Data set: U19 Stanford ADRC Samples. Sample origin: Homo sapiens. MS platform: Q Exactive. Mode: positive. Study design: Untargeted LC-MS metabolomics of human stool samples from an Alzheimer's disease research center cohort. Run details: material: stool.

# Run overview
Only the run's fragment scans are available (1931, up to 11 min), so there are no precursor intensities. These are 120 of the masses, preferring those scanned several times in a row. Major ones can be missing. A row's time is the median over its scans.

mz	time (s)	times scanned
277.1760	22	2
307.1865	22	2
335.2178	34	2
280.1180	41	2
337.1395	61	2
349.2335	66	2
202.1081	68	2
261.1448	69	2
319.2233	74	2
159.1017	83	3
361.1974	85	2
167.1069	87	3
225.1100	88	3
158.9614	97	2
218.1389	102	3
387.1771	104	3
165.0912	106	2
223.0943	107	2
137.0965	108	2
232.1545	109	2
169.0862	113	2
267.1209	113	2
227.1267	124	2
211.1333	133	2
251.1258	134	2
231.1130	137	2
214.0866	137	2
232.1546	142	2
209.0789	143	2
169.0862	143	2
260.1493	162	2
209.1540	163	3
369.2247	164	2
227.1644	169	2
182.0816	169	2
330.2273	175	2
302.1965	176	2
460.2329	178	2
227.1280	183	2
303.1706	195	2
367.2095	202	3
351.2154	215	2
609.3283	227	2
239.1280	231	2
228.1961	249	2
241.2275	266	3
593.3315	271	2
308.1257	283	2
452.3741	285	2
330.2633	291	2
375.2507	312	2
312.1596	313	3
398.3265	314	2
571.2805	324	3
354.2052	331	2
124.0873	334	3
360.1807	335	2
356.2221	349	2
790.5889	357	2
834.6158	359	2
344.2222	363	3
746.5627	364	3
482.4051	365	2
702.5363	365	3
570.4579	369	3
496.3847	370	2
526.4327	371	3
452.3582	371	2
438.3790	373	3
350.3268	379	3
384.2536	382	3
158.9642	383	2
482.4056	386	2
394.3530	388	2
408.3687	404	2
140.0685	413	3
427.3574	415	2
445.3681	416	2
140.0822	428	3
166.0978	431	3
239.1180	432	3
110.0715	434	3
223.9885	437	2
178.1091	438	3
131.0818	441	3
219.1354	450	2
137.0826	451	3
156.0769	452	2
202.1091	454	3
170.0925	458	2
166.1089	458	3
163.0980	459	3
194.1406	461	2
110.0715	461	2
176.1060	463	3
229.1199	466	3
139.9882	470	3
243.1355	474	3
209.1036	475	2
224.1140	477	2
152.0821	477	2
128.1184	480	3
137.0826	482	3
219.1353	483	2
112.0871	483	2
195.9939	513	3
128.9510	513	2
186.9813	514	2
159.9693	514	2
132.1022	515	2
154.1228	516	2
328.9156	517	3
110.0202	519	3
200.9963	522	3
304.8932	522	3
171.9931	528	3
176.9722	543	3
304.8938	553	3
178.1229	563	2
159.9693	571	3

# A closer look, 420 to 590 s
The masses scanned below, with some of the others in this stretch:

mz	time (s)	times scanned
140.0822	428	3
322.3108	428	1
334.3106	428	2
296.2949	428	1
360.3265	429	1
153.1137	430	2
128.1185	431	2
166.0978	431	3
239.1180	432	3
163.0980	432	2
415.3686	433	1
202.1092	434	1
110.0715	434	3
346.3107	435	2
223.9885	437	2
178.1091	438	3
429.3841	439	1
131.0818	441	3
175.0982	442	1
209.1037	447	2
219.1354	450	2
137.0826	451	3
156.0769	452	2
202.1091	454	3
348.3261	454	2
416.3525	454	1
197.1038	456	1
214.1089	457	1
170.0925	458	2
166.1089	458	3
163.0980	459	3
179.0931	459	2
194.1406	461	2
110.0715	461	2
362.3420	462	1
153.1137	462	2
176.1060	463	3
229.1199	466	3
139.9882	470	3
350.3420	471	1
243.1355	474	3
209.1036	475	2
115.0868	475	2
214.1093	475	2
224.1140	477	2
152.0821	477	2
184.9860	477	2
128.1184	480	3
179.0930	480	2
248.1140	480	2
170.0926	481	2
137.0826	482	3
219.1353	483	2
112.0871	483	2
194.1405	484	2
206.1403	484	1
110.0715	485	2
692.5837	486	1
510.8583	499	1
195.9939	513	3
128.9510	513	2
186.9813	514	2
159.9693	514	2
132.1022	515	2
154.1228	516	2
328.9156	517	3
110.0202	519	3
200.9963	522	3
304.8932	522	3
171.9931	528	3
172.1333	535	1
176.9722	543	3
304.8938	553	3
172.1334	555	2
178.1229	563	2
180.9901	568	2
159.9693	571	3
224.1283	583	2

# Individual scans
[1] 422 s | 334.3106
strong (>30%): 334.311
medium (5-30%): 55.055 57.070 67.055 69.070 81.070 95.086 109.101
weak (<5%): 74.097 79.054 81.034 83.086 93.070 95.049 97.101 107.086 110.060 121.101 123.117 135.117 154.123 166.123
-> Composition C22H40NO+; not identified further. Confidence 1.00. Class: Fatty Acyls.
Annotated peaks: 334.311 precursor | 166.123 C10H16NO+ | 154.123 C9H16NO+ | 135.117 C10H15+ | 123.117 C9H15+ | 121.101 C9H13+ | 110.060 C6H8NO+ | 109.101 C8H13+ | 107.086 C8H11+ | 97.101 C7H13+ | 95.086 C7H11+ | 95.049 C6H7O+ | 93.070 C7H9+ | 83.086 C6H11+ | 81.070 C6H9+ | 81.034 C5H5O+ | 79.054 C6H7+ | 74.097 C4H12N+ | 69.070 C5H9+ | 67.055 C5H7+ | 57.070 C4H9+ | 55.055 C4H7+

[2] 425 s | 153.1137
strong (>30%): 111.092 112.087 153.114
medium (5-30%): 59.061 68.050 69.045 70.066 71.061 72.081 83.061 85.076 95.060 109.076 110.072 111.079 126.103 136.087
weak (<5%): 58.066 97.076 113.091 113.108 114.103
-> Composition C7H13N4+; not identified further. Confidence 1.00.
Annotated peaks: 153.114 precursor | 136.087 C7H10N3+ (NH3 lost) | 126.103 C6H12N3+ (HCN lost) | 112.087 C5H10N3+ (C2H3N lost) | 111.092 C6H11N2+ (CH2N2 lost) | 110.072 C5H8N3+ (C2H5N lost) | 109.076 C6H9N2+ (CH4N2 lost) | 95.060 C5H7N2+ (C2H6N2 lost) | 85.076 C4H9N2+ (C3H4N2 lost) | 83.061 C4H7N2+ (C3H6N2 lost) | 72.081 C4H10N+ (C3H3N3 lost) | 71.061 C3H7N2+ (C4H6N2 lost) | 70.066 C4H8N+ (C3H5N3 lost) | 69.045 C3H5N2+ (C4H8N2 lost) | 68.050 C4H6N+ (C3H7N3 lost) | 59.061 C2H7N2+ (C5H6N2 lost) | 58.066 C3H8N+ (C4H5N3 lost)

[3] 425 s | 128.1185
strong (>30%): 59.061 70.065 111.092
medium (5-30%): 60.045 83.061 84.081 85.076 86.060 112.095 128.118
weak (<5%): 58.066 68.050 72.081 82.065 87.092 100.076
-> Composition C6H14N3+; not identified further. Confidence 1.00.
Annotated peaks: 128.118 precursor | 111.092 C6H11N2+ (NH3 lost) | 85.076 C4H9N2+ (C2H5N lost) | 84.081 C5H10N+ (CH4N2 lost) | 83.061 C4H7N2+ (C2H7N lost) | 70.065 C4H8N+ (C2H6N2 lost) | 59.061 C2H7N2+ (C4H7N lost) | 58.066 C3H8N+ (C3H6N2 lost)
Possible structures for C6H13N3 [M+H]+ (probability): 2-(2-methyl-4,5-dihydroimidazol-1-yl)ethanamine, CC1=NCCN1CCN (0.10) | none of these (0.90)

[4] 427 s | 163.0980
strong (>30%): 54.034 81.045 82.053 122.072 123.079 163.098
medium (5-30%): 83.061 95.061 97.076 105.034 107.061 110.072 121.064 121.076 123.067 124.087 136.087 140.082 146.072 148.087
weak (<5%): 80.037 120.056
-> Composition C8H11N4+; not identified further. Confidence 1.00.
Annotated peaks: 163.098 precursor | 146.072 C8H8N3+ (NH3 lost) | 136.087 C7H10N3+ (HCN lost) | 124.087 C6H10N3+ (C2HN lost) | 123.079 C6H9N3+• | 123.067 C5H7N4+ (C3H4 lost) | 122.072 C6H8N3+ (C2H3N lost) | 121.076 C7H9N2+ (CH2N2 lost) | 121.064 C6H7N3+• | 120.056 C6H6N3+ (C2H5N lost) | 110.072 C5H8N3+ (C3H3N lost) | 107.061 C6H7N2+ (C2H4N2 lost) | 97.076 C5H9N2+ (C3H2N2 lost) | 95.061 C5H7N2+ (C3H4N2 lost) | 83.061 C4H7N2+ (C4H4N2 lost) | 81.045 C4H5N2+ (C4H6N2 lost) | 54.034 C3H4N+

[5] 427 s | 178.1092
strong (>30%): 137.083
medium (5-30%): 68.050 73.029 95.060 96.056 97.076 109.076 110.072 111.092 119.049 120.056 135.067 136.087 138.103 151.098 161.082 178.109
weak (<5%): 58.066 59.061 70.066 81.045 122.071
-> Composition C8H12N5+; not identified further. Confidence 1.00.
Annotated peaks: 178.109 precursor | 161.082 C8H9N4+ (NH3 lost) | 151.098 C7H11N4+ (HCN lost) | 138.103 C7H12N3+ (CN2 lost) | 137.083 C6H9N4+ (C2H3N lost) | 136.087 C7H10N3+ (CH2N2 lost) | 135.067 C6H7N4+ (C2H5N lost) | 122.071 C6H8N3+ (C2H4N2 lost) | 120.056 C6H6N3+ (C2H6N2 lost) | 111.092 C6H11N2+ (C2HN3 lost) | 110.072 C5H8N3+ (C3H4N2 lost) | 109.076 C6H9N2+ (C2H3N3 lost) | 97.076 C5H9N2+ (C3H3N3 lost) | 96.056 C4H6N3+ (C4H6N2 lost) | 95.060 C5H7N2+ (C3H5N3 lost) | 68.050 C4H6N+ | 59.061 C2H7N2+ | 58.066 C3H8N+

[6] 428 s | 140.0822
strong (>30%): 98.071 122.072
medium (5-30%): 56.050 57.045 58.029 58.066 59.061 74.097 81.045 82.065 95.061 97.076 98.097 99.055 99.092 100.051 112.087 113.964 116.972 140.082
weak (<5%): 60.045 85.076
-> C6H10N3O+; most likely C6H9N3O as [M+H]+. No structure assigned. Confidence 0.91.
Annotated peaks: 140.082 precursor | 122.072 C6H8N3+ (H2O lost) | 112.087 C5H10N3+ (CO lost) | 100.051 C3H6N3O+ (C3H4 lost) | 99.055 C4H7N2O+ (C2H3N lost) | 98.071 C4H8N3+ (C2H2O lost) | 97.076 C5H9N2+ (HNCO lost) | 95.061 C5H7N2+ (CH3NO lost) | 85.076 C4H9N2+ (C2HNO lost) | 82.065 C5H8N+ (CH2N2O lost) | 81.045 C4H5N2+ (C2H5NO lost) | 60.045 C2H6NO+ (C4H4N2 lost) | 59.061 C2H7N2+ (C4H3NO lost) | 58.066 C3H8N+ (C3H2N2O lost) | 58.029 C2H4NO+ (C4H6N2 lost) | 57.045 C2H5N2+ (C4H5NO lost) | 56.050 C3H6N+ (C3H4N2O lost)

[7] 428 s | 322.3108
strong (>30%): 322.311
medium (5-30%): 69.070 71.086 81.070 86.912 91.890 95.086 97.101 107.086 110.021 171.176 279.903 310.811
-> Tentative composition C21H40NO+. Confidence 0.90.
Annotated peaks: 322.311 precursor | 107.086 C8H11+ | 97.101 C7H13+ | 95.086 C7H11+ | 81.070 C6H9+ | 71.086 C5H11+ | 69.070 C5H9+

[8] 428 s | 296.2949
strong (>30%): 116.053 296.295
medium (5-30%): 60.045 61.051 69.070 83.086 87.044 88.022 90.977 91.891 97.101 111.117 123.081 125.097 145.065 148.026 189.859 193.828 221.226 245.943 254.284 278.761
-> Tentative composition C19H38NO+. The call may need more than this one scan.

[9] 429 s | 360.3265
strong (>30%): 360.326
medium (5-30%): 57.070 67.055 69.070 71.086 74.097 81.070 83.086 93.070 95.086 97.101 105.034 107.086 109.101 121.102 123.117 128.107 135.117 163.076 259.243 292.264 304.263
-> Tentative composition C24H42NO+. Confidence 0.90.
Annotated peaks: 360.326 precursor | 304.263 C20H34NO+ (C4H8 lost) | 292.264 C19H34NO+ (C5H8 lost) | 259.243 C19H31+ | 135.117 C10H15+ | 128.107 C7H14NO+ | 123.117 C9H15+ | 121.102 C9H13+ | 109.101 C8H13+ | 107.086 C8H11+ | 105.034 C7H5O+ | 97.101 C7H13+ | 95.086 C7H11+ | 93.070 C7H9+ | 83.086 C6H11+ | 81.070 C6H9+ | 74.097 C4H12N+ | 71.086 C5H11+ | 69.070 C5H9+ | 67.055 C5H7+ | 57.070 C4H9+

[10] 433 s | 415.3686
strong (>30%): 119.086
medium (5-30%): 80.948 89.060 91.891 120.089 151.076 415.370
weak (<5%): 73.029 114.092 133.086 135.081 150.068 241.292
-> Tentative composition C27H47N2O+. Confidence 0.61.
Annotated peaks: 415.370 precursor | 135.081 C9H11O+ | 119.086 C9H11+ | 114.092 C6H12NO+
Possible structures for C27H46N2O [M+H]+ (probability): CC1CCC2(NC1)OC1CC3C4CCC5CC(N)CCC5(C)C4CCC3(C)C1C2C (0.16) | CC1CC(O)C2C(C)C3C(CC4C5CCC6CC(N)CCC6(C)C5CCC43C)N2C1 (0.12) | none of these (0.72)

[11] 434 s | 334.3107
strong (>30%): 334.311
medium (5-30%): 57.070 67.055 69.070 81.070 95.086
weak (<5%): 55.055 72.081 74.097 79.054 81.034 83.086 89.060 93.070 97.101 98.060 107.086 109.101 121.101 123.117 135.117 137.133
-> Composition C22H40NO+; not identified further. Confidence 1.00. Class: Fatty Acyls.
Annotated peaks: 334.311 precursor | 137.133 C10H17+ | 135.117 C10H15+ | 123.117 C9H15+ | 121.101 C9H13+ | 109.101 C8H13+ | 107.086 C8H11+ | 98.060 C5H8NO+ | 97.101 C7H13+ | 95.086 C7H11+ | 93.070 C7H9+ | 83.086 C6H11+ | 81.070 C6H9+ | 81.034 C5H5O+ | 79.054 C6H7+ | 74.097 C4H12N+ | 72.081 C4H10N+ | 69.070 C5H9+ | 67.055 C5H7+ | 57.070 C4H9+ | 55.055 C4H7+

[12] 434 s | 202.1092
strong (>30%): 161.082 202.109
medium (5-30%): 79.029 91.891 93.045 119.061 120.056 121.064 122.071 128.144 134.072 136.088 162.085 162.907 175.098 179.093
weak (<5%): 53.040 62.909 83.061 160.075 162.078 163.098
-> Composition C10H12N5+; not identified further. Confidence 0.98.
Annotated peaks: 202.109 precursor | 175.098 C9H11N4+ (HCN lost) | 163.098 C8H11N4+ (C2HN lost) | 162.078 C7H8N5+ (C3H4 lost) | 161.082 C8H9N4+ (C2H3N lost) | 136.088 C7H10N3+ (C3H2N2 lost) | 134.072 C7H8N3+ (C3H4N2 lost) | 122.071 C6H8N3+ (C4H4N2 lost) | 120.056 C6H6N3+ (C4H6N2 lost) | 119.061 C7H7N2+ (C3H5N3 lost) | 93.045 C5H5N2+ | 83.061 C4H7N2+ | 79.029 C4H3N2+

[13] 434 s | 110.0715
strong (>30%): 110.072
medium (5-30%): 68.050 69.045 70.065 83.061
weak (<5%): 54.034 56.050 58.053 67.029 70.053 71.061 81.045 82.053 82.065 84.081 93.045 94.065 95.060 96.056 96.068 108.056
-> Composition C5H8N3+; not identified further. Confidence 1.00.
Annotated peaks: 110.072 precursor | 96.056 C4H6N3+ (CH2 lost) | 93.045 C5H5N2+ (NH3 lost) | 83.061 C4H7N2+ (HCN lost) | 81.045 C4H5N2+ (CH3N lost) | 70.065 C4H8N+ (CN2 lost) | 69.045 C3H5N2+ (C2H3N lost) | 68.050 C4H6N+ (CH2N2 lost) | 67.029 C3H3N2+ (C2H5N lost) | 56.050 C3H6N+ (C2H2N2 lost) | 54.034 C3H4N+ (C2H4N2 lost)

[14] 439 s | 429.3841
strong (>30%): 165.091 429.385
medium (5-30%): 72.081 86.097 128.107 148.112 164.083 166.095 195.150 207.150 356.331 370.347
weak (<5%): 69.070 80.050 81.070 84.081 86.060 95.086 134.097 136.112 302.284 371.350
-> Low-mass fragments fit 148.112 C10H14N+, 136.112 C9H14N+, 134.097 C9H12N+, 128.107 C7H14NO+, 95.086 C7H11+, 86.097 C5H12N+, 86.060 C4H8NO+, 84.081 C5H10N+, 81.070 C6H9+, 80.050 C5H6N+, 72.081 C4H10N+, 69.070 C5H9+.

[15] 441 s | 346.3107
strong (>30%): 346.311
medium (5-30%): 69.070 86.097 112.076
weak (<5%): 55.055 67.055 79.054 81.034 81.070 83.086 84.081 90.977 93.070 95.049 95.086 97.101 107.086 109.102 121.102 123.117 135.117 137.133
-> C23H40NO+; most likely C23H39NO as [M+H]+. No structure assigned. Confidence 0.96. Class: Piperidines.
Annotated peaks: 346.311 precursor | 137.133 C10H17+ | 135.117 C10H15+ | 123.117 C9H15+ | 121.102 C9H13+ | 112.076 C6H10NO+ | 109.102 C8H13+ | 107.086 C8H11+ | 97.101 C7H13+ | 95.086 C7H11+ | 95.049 C6H7O+ | 93.070 C7H9+ | 86.097 C5H12N+ | 84.081 C5H10N+ | 83.086 C6H11+ | 81.070 C6H9+ | 81.034 C5H5O+ | 79.054 C6H7+ | 69.070 C5H9+ | 67.055 C5H7+ | 55.055 C4H7+

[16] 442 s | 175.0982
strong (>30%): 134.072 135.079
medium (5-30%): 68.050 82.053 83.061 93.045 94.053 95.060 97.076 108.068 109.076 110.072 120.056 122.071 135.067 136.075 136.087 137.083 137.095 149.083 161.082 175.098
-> Composition C9H11N4+; not identified further. Confidence 1.00.
Annotated peaks: 175.098 precursor | 161.082 C8H9N4+ (CH2 lost) | 149.083 C7H9N4+ (C2H2 lost) | 137.083 C6H9N4+ (C3H2 lost) | 136.087 C7H10N3+ (C2HN lost) | 135.079 C7H9N3+• | 135.067 C6H7N4+ (C3H4 lost) | 134.072 C7H8N3+ (C2H3N lost) | 122.071 C6H8N3+ (C3H3N lost) | 120.056 C6H6N3+ (C3H5N lost) | 110.072 C5H8N3+ (C4H3N lost) | 109.076 C6H9N2+ (C3H2N2 lost) | 97.076 C5H9N2+ (C4H2N2 lost) | 95.060 C5H7N2+ (C4H4N2 lost) | 94.053 C5H6N2+• | 93.045 C5H5N2+ (C4H6N2 lost) | 83.061 C4H7N2+ (C5H4N2 lost) | 68.050 C4H6N+

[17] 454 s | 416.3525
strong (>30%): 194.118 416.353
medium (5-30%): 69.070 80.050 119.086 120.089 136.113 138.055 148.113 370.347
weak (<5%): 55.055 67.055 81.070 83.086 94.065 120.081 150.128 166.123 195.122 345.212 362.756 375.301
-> C27H46NO2+; most likely C27H45NO2 as [M+H]+. No structure assigned. Confidence 0.84.
Annotated peaks: 416.353 precursor | 370.347 C26H44N+ (CH2O2 lost) | 194.118 C11H16NO2+ | 166.123 C10H16NO+ | 150.128 C10H16N+ | 148.113 C10H14N+ | 138.055 C7H8NO2+ | 136.113 C9H14N+ | 120.081 C8H10N+ | 119.086 C9H11+ | 94.065 C6H8N+ | 83.086 C6H11+ | 81.070 C6H9+ | 80.050 C5H6N+ | 69.070 C5H9+ | 67.055 C5H7+ | 55.055 C4H7+

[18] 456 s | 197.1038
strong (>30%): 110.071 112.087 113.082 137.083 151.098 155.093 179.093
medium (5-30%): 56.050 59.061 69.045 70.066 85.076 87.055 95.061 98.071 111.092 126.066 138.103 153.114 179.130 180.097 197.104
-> Tentative composition C8H13N4O2+. Confidence 0.77.
Annotated peaks: 197.104 precursor | 179.093 C8H11N4O+ (H2O lost) | 155.093 C6H11N4O+ (C2H2O lost) | 153.114 C7H13N4+ (CO2 lost) | 151.098 C7H11N4+ (CH2O2 lost) | 138.103 C7H12N3+ (CHNO2 lost) | 137.083 C6H9N4+ (C2H4O2 lost) | 126.066 C5H8N3O+ (C3H5NO lost) | 113.082 C4H9N4+ (C4H4O2 lost) | 112.087 C5H10N3+ (C3H3NO2 lost) | 111.092 C6H11N2+ (C2H2N2O2 lost) | 110.071 C5H8N3+ (C3H5NO2 lost) | 98.071 C4H8N3+ (C4H5NO2 lost) | 95.061 C5H7N2+ | 87.055 C3H7N2O+ | 85.076 C4H9N2+ | 70.066 C4H8N+ | 69.045 C3H5N2+ | 59.061 C2H7N2+ | 56.050 C3H6N+

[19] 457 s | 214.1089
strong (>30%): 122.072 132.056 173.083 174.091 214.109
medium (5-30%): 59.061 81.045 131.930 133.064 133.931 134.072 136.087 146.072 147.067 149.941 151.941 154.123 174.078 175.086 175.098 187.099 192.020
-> Composition C11H12N5+; not identified further. Confidence 0.96.
Annotated peaks: 214.109 precursor | 187.099 C10H11N4+ (HCN lost) | 175.098 C9H11N4+ (C2HN lost) | 174.091 C9H10N4+• | 174.078 C8H8N5+ (C3H4 lost) | 173.083 C9H9N4+ (C2H3N lost) | 147.067 C7H7N4+ (C4H5N lost) | 146.072 C8H8N3+ (C3H4N2 lost) | 136.087 C7H10N3+ (C4H2N2 lost) | 134.072 C7H8N3+ (C4H4N2 lost) | 133.064 C7H7N3+• | 132.056 C7H6N3+ (C4H6N2 lost) | 122.072 C6H8N3+ (C5H4N2 lost) | 81.045 C4H5N2+ | 59.061 C2H7N2+

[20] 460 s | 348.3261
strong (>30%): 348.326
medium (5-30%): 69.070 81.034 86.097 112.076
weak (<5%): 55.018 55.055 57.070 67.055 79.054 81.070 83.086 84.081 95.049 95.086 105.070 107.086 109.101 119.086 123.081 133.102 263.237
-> Composition C23H42NO+; not identified further. Confidence 1.00. Class: Piperidines.
Annotated peaks: 348.326 precursor | 263.237 C18H31O+ (C5H11N lost) | 133.102 C10H13+ | 123.081 C8H11O+ | 119.086 C9H11+ | 112.076 C6H10NO+ | 109.101 C8H13+ | 107.086 C8H11+ | 105.070 C8H9+ | 95.086 C7H11+ | 95.049 C6H7O+ | 86.097 C5H12N+ | 84.081 C5H10N+ | 83.086 C6H11+ | 81.070 C6H9+ | 81.034 C5H5O+ | 79.054 C6H7+ | 69.070 C5H9+ | 67.055 C5H7+ | 57.070 C4H9+ | 55.055 C4H7+ | 55.018 C3H3O+

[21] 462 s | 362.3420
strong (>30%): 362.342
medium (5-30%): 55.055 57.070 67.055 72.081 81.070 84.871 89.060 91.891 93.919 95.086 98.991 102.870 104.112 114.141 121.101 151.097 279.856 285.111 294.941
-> C24H44NO+; most likely C24H43NO as [M+H]+. No structure assigned.

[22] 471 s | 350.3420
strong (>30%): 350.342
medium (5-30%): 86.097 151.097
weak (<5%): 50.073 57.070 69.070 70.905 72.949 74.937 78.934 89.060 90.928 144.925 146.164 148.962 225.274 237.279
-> Tentative composition C23H44NO+.

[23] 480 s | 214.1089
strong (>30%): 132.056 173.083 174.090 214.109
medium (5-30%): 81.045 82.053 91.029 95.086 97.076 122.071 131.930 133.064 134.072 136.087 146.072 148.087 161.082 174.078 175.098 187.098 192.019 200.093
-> Composition C11H12N5+; not identified further. Confidence 0.96.
Annotated peaks: 214.109 precursor | 200.093 C10H10N5+ (CH2 lost) | 187.098 C10H11N4+ (HCN lost) | 175.098 C9H11N4+ (C2HN lost) | 174.090 C9H10N4+• | 174.078 C8H8N5+ (C3H4 lost) | 173.083 C9H9N4+ (C2H3N lost) | 161.082 C8H9N4+ (C3H3N lost) | 148.087 C8H10N3+ (C3H2N2 lost) | 146.072 C8H8N3+ (C3H4N2 lost) | 136.087 C7H10N3+ (C4H2N2 lost) | 134.072 C7H8N3+ (C4H4N2 lost) | 133.064 C7H7N3+• | 132.056 C7H6N3+ (C4H6N2 lost) | 122.071 C6H8N3+ (C5H4N2 lost) | 97.076 C5H9N2+ | 91.029 C5H3N2+ | 81.045 C4H5N2+

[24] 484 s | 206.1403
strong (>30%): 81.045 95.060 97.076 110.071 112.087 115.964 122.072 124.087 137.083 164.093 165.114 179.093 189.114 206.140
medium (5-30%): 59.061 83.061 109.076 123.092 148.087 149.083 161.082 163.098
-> Composition C10H16N5+; not identified further. This ion alone may not settle the call. Confidence 0.95.
Annotated peaks: 206.140 precursor | 189.114 C10H13N4+ (NH3 lost) | 165.114 C8H13N4+ (C2H3N lost) | 164.093 C7H10N5+ (C3H6 lost) | 163.098 C8H11N4+ (C2H5N lost) | 161.082 C8H9N4+ (C2H7N lost) | 149.083 C7H9N4+ (C3H7N lost) | 148.087 C8H10N3+ (C2H6N2 lost) | 137.083 C6H9N4+ (C4H7N lost) | 124.087 C6H10N3+ (C4H6N2 lost) | 123.092 C7H11N2+ (C3H5N3 lost) | 122.072 C6H8N3+ (C4H8N2 lost) | 112.087 C5H10N3+ (C5H6N2 lost) | 110.071 C5H8N3+ (C5H8N2 lost) | 109.076 C6H9N2+ (C4H7N3 lost) | 97.076 C5H9N2+ | 95.060 C5H7N2+ | 83.061 C4H7N2+ | 81.045 C4H5N2+ | 59.061 C2H7N2+

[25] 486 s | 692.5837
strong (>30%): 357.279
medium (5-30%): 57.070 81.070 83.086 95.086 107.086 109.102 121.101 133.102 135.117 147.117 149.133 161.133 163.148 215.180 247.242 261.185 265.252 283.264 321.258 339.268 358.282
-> C42H78NO6+; most likely C42H74O6 as [M+NH4]+. No structure assigned. Confidence 0.77.
Annotated peaks: 357.279 C24H37O2+ | 339.268 C24H35O+ | 321.258 C24H33+ | 283.264 C18H35O2+ | 265.252 C18H33O+ | 261.185 C17H25O2+ | 247.242 C18H31+ | 215.180 C16H23+ | 163.148 C12H19+ | 161.133 C12H17+ | 149.133 C11H17+ | 147.117 C11H15+ | 135.117 C10H15+ | 133.102 C10H13+ | 121.101 C9H13+ | 109.102 C8H13+ | 107.086 C8H11+ | 95.086 C7H11+ | 83.086 C6H11+ | 81.070 C6H9+ | 57.070 C4H9+
Possible structures for C42H74O6 [M+NH4]+ (probability): CCCCCCC(O)CCCCCCCCCCC(=O)OC1CCC2(C)C(C1)CC(O)C1C2CCC2(C)C(C(C)CCC(=O)O)CCC12 (in silico) (0.05) | CCCCCCC(O)CCCCCCCCCCC(=O)OC1CCC2(C)C(CCC3C2CC(O)C2(C)C(C(C)CCC(=O)O)CCC32)C1 (in silico) (0.05) | none of these (0.90)

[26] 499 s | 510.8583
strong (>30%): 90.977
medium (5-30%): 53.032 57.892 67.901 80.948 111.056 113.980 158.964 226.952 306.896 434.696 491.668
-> Likely inorganic or metal-containing ion. Confidence 0.80.

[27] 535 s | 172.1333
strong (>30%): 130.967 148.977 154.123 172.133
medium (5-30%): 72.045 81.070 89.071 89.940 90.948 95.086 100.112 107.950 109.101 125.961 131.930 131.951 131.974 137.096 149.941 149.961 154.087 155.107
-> Composition C9H18NO2+; not identified further. Much of the strong signal is not assigned to this ion.

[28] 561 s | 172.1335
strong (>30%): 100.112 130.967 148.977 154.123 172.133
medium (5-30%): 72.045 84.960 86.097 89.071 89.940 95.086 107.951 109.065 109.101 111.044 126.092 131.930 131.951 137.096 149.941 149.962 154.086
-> Composition C9H18NO2+; not identified further. Much of the strong signal is not assigned to this ion.

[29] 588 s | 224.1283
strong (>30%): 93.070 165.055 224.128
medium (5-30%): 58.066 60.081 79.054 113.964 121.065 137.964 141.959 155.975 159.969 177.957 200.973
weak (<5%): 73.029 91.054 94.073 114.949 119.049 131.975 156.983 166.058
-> Tentative composition C12H18NO3+. Confidence 0.85.
Annotated peaks: 224.128 precursor | 165.055 C9H9O3+ (C3H9N lost) | 121.065 C8H9O+ | 119.049 C8H7O+ | 93.070 C7H9+ | 91.054 C7H7+ | 79.054 C6H7+ | 73.029 C3H5O2+ | 60.081 C3H10N+ | 58.066 C3H8N+

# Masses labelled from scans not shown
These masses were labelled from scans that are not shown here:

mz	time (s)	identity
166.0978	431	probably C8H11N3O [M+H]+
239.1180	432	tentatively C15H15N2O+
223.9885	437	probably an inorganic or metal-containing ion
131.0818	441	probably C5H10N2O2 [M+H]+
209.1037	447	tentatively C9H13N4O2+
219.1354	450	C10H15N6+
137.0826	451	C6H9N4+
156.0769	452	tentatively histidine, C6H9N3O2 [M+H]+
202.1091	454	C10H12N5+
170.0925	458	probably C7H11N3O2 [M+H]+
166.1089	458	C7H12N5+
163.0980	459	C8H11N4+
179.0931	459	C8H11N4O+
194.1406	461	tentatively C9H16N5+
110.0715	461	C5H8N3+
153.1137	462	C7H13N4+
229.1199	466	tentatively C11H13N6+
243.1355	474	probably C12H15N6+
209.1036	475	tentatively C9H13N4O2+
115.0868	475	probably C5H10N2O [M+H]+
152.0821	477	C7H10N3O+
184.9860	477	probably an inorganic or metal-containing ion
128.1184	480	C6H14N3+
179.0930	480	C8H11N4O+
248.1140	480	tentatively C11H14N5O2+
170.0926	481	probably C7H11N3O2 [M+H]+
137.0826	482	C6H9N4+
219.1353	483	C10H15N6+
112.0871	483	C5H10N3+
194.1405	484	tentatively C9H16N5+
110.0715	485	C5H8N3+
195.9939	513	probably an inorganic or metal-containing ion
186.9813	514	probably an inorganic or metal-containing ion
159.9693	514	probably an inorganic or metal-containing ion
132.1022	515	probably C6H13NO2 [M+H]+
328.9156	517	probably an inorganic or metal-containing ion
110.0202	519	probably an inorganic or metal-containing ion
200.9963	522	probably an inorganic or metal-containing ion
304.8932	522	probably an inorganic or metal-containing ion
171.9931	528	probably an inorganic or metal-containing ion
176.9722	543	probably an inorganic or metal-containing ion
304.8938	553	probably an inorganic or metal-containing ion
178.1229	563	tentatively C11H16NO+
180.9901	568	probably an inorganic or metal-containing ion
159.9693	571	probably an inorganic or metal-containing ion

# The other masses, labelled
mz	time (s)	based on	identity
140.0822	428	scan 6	probably C6H9N3O [M+H]+
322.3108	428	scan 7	tentatively C21H40NO+
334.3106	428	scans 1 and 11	C22H40NO+
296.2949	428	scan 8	tentatively C19H38NO+
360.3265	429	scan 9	tentatively C24H42NO+
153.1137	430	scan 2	C7H13N4+
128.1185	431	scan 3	C6H14N3+
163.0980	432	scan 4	C8H11N4+
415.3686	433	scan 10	tentatively C27H47N2O+
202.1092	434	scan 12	C10H12N5+
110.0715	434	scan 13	C5H8N3+
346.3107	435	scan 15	probably C23H39NO [M+H]+
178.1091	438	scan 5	C8H12N5+
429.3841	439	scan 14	unlabelled
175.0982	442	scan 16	C9H11N4+
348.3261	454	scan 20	C23H42NO+
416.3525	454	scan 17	probably C27H45NO2 [M+H]+
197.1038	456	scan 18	tentatively C8H13N4O2+
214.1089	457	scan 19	C11H12N5+
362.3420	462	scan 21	probably C24H43NO [M+H]+
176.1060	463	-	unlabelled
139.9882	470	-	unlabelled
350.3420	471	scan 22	tentatively C23H44NO+
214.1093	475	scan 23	C11H12N5+
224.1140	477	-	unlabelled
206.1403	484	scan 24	probably C10H16N5+
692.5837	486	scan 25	probably C42H74O6 [M+NH4]+
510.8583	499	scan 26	probably an inorganic or metal-containing ion
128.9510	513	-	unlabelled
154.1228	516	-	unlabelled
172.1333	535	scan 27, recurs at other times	probably C9H18NO2+ (the spectrum may be mixed) (perhaps background, or a peak's tail)
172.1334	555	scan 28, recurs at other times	probably C9H18NO2+ (the spectrum may be mixed) (perhaps background, or a peak's tail)
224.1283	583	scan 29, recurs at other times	tentatively C12H18NO3+ (perhaps background, or a peak's tail)